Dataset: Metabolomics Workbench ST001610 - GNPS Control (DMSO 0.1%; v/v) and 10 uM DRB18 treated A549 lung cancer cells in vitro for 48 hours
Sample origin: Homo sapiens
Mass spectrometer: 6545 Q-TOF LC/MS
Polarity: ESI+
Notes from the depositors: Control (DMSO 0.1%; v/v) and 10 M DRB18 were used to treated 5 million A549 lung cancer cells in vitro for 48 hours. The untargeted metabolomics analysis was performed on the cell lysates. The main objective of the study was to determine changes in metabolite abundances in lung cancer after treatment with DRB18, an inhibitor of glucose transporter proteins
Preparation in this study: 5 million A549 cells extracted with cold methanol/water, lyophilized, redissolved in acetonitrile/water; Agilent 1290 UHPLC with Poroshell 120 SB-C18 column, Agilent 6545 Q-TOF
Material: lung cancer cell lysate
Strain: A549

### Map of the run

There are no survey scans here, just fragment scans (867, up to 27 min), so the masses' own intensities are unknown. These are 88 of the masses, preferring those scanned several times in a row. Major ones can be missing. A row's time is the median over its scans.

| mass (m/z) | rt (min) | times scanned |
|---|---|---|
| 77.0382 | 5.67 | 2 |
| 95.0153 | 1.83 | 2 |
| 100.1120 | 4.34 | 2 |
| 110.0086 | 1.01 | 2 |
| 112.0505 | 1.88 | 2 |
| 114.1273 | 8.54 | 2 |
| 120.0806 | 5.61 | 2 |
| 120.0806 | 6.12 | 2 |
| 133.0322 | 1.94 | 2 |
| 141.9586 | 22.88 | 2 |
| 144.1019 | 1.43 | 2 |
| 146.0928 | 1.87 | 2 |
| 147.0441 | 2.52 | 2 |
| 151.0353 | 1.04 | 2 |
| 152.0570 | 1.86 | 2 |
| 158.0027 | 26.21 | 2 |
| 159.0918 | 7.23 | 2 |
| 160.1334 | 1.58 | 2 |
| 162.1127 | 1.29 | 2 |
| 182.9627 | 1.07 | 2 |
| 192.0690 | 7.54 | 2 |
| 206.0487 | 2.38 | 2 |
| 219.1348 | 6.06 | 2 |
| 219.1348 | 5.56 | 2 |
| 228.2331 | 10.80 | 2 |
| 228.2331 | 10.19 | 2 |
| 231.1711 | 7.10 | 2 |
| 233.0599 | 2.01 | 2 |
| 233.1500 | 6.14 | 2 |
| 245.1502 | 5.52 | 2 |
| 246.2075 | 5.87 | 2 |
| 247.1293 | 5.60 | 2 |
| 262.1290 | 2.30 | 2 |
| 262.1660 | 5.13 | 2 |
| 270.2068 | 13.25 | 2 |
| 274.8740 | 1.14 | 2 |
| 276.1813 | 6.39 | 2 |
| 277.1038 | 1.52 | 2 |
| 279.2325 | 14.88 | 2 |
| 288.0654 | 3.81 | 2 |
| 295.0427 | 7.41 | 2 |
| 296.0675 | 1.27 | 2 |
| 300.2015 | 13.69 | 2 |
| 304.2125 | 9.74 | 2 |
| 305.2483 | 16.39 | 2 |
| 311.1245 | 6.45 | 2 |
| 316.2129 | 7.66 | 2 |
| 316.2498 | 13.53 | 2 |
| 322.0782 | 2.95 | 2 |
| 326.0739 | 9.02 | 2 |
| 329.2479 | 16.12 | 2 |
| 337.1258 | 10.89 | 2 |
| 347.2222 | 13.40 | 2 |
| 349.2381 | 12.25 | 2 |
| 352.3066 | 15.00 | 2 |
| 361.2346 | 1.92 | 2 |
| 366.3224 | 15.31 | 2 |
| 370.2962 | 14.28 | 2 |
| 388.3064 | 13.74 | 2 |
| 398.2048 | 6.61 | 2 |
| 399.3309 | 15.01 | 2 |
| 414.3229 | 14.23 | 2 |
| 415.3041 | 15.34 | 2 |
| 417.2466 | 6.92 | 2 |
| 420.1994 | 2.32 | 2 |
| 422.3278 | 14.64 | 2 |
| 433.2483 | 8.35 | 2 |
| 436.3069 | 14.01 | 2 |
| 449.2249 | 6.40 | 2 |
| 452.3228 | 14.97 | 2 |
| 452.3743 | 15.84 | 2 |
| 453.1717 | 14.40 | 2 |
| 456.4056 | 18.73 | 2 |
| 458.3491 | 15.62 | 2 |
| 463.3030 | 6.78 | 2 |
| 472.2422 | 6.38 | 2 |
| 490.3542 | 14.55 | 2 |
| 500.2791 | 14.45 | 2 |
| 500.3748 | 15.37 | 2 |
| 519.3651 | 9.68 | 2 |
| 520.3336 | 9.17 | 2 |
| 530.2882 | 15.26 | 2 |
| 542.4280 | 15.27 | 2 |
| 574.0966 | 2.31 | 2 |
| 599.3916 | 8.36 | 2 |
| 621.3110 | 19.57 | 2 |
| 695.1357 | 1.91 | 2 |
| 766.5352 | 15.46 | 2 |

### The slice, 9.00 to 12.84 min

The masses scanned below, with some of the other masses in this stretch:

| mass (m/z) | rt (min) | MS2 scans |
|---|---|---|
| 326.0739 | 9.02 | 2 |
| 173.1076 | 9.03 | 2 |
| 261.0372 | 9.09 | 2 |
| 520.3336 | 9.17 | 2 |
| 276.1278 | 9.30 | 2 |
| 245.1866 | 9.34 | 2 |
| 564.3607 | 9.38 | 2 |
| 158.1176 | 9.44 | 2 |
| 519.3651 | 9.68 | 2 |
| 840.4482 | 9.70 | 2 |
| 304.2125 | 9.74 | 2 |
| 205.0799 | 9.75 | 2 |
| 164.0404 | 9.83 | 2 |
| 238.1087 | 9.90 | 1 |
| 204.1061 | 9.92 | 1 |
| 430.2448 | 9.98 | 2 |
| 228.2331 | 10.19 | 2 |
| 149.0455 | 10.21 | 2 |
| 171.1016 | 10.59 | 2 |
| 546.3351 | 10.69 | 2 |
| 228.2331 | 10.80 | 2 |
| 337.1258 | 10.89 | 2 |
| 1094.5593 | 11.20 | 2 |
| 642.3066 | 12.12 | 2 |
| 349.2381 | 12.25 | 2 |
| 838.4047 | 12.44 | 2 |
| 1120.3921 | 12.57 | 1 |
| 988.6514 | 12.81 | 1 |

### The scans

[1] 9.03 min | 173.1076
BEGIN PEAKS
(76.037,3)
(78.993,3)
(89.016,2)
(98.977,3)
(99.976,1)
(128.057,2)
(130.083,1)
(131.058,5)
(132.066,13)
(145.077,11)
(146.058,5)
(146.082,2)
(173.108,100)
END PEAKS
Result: The ion is C11H13N2+. A better scan would help confirm this.

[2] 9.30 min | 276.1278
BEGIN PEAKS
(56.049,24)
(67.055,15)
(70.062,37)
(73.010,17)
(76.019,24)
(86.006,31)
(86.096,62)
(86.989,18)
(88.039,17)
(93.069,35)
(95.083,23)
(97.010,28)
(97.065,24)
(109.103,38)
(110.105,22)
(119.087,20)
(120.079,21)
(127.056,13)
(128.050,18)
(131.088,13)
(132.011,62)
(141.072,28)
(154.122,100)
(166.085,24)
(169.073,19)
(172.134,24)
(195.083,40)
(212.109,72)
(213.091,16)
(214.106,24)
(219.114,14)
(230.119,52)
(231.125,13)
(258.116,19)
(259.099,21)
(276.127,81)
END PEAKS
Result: Tentatively 2-(7-carboxyheptyl)-1,3-thiazolidine-4-carboxylic acid, O=C(O)CCCCCCCC1NC(C(=O)O)CS1 (C12H21NO4S, [M+H]+). Confidence 0.64. Class: Carboxylic acids and derivatives.
Fragment ions: 56.049 = C3H6N+; 67.055 = C5H7+; 73.010 = C3H5S+; 86.006 = C3H4NS+; 86.096 = C5H12N+; 86.989 = C3H3OS+; 88.039 = C3H6NO2+; 93.069 = C7H9+; 97.010 = C5H5S+; 97.065 = C6H9O+; 127.056 = C7H11S+; 131.088 = C7H15S+; 132.011 = C4H6NO2S+; 141.072 = C8H13S+; 154.122 = C9H16NO+; 166.085 = C9H12NO2+; 169.073 = C8H11NO3+•; 195.083 = C11H15OS+; 212.109 = C11H18NOS+ loss of CH2O2 + H2O; 214.106 = C10H16NO4+ loss of C2H6S; 258.116 = C12H20NO3S+ loss of H2O; 259.099 = C12H19O4S+ loss of NH3; 276.127 = C12H22NO4S+ (precursor)
Ranked candidates for C12H21NO4S [M+H]+: 2-(7-carboxyheptyl)-1,3-thiazolidine-4-carboxylic acid, O=C(O)CCCCCCCC1NC(C(=O)O)CS1 (0.64); not listed (0.36)

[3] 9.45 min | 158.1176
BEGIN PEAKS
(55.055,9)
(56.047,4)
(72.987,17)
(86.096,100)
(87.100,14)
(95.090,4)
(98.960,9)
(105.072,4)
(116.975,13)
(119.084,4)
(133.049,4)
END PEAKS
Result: Ion C8H16NO2+, likely [M+H]+ of C8H15NO2; structure open. A better scan would help confirm this. Confidence 0.72.
Fragment ions: 55.055 = C4H7+; 86.096 = C5H12N+ loss of C3H4O2

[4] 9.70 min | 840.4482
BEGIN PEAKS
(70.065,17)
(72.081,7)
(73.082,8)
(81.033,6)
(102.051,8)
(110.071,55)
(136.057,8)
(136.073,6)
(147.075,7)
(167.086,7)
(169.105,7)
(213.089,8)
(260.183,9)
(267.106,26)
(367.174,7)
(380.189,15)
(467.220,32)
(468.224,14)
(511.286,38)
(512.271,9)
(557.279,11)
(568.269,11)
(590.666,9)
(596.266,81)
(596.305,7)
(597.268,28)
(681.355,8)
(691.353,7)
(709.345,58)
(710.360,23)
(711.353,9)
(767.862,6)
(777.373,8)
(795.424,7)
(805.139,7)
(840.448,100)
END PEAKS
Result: Fragments with one fitting formula: 167.086 C13H11+, 72.081 C4H10N+, 70.065 C4H8N+.

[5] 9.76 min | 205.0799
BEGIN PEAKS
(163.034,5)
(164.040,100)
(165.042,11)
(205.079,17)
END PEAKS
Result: Ion C11H13N2S+, likely [M+H]+ of C11H12N2S; structure open. A better scan would help confirm this. Confidence 0.86.
Fragment ions: 164.040 = C8H8N2S+•; 205.079 = C11H13N2S+ (precursor)

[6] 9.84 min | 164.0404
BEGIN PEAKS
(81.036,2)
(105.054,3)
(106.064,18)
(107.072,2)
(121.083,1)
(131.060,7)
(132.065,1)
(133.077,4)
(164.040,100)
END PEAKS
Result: Fragments with one fitting formula: 131.060 C8H7N2+.

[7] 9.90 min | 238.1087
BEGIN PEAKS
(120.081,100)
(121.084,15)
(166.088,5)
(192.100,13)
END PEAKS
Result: Tentatively N-lactoyl-phenylalanine, CC(O)C(=O)NC(Cc1ccccc1)C(=O)O (C12H15NO4, [M+H]+). Confidence 0.58.
Fragment ions: 120.081 = C8H10N+; 192.100 = C11H14NO2+ loss of CH2O2
Ranked candidates for C12H15NO4 [M+H]+: N-lactoyl-phenylalanine, CC(O)C(=O)NC(Cc1ccccc1)C(=O)O (0.58); 3-hydroxypropionyl phenylalanine, O=C(CCO)NC(Cc1ccccc1)C(=O)O (0.07); not listed (0.35)

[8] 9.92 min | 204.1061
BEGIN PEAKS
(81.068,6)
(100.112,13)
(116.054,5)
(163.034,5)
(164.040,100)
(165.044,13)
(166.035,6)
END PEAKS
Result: Best ion formula, uncertain: C9H18NO2S+. The call may need more than this one scan. Much of the strong signal is not assigned to this ion.

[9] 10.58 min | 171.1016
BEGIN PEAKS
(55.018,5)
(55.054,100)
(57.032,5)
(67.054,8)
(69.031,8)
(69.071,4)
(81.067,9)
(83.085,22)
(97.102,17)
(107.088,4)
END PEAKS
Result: The ion is C9H15O3+. A better scan would help confirm this. Confidence 0.98.
Fragment ions: 55.018 = C3H3O+; 55.054 = C4H7+; 67.054 = C5H7+; 69.071 = C5H9+; 83.085 = C6H11+ loss of C3H4O3

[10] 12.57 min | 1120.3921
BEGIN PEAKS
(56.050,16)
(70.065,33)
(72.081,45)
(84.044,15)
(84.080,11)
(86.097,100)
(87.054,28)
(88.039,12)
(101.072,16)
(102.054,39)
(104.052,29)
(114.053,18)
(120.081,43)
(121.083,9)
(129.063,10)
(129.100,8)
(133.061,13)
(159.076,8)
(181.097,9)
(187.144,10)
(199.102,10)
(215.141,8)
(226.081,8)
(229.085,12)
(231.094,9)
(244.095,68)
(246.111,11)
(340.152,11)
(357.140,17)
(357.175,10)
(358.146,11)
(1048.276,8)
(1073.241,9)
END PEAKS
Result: Fragments with one fitting formula: 120.081 C8H10N+, 102.054 C4H8NO2+, 88.039 C3H6NO2+, 86.097 C5H12N+, 84.080 C5H10N+, 84.044 C4H6NO+, 72.081 C4H10N+, 70.065 C4H8N+, 56.050 C3H6N+.

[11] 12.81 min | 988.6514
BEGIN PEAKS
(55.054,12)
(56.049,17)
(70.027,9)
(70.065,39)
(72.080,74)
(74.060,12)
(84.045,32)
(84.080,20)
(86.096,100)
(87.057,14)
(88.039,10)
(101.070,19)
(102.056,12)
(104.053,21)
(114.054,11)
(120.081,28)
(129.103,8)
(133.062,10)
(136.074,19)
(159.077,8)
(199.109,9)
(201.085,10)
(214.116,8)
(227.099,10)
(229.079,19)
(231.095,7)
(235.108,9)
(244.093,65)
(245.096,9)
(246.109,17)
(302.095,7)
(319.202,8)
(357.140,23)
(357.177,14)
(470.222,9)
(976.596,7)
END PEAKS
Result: Fragments with one fitting formula: 120.081 C8H10N+, 114.054 C5H8NO2+, 101.070 C4H9N2O+, 88.039 C3H6NO2+, 86.096 C5H12N+, 84.080 C5H10N+, 84.045 C4H6NO+, 74.060 C3H8NO+, 72.080 C4H10N+, 70.065 C4H8N+, 56.049 C3H6N+, 55.054 C4H7+.

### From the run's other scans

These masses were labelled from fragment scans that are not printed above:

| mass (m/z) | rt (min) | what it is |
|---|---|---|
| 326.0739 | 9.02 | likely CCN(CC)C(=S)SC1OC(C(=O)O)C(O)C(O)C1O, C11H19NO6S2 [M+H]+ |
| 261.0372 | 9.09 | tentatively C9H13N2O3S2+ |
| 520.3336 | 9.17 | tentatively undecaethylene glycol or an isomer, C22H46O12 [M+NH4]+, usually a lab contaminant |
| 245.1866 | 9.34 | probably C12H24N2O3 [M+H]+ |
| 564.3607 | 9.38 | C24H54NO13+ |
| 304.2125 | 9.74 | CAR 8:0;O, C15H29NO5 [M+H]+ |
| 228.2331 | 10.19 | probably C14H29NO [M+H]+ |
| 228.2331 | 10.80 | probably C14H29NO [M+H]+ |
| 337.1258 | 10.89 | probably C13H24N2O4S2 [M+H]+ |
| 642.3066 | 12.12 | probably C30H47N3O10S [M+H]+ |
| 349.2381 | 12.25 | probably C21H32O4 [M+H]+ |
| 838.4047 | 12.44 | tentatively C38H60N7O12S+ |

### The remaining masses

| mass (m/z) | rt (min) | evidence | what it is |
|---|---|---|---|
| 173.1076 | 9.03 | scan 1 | probably C11H13N2+ |
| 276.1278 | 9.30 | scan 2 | tentatively 2-(7-carboxyheptyl)-1,3-thiazolidine-4-carboxylic acid, C12H21NO4S [M+H]+ |
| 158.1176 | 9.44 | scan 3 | probably C8H15NO2 [M+H]+ |
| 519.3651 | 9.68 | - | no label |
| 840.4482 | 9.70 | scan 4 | no label |
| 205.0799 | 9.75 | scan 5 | probably C11H12N2S [M+H]+ |
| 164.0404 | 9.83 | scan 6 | no label |
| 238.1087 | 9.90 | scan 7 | tentatively N-lactoyl-phenylalanine, C12H15NO4 [M+H]+ |
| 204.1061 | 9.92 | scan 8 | tentatively C9H18NO2S+ (the spectrum may be mixed) |
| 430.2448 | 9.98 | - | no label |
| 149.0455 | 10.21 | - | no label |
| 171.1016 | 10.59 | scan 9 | probably C9H15O3+ |
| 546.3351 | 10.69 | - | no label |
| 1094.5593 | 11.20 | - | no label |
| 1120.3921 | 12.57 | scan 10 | no label |
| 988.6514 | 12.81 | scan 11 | no label |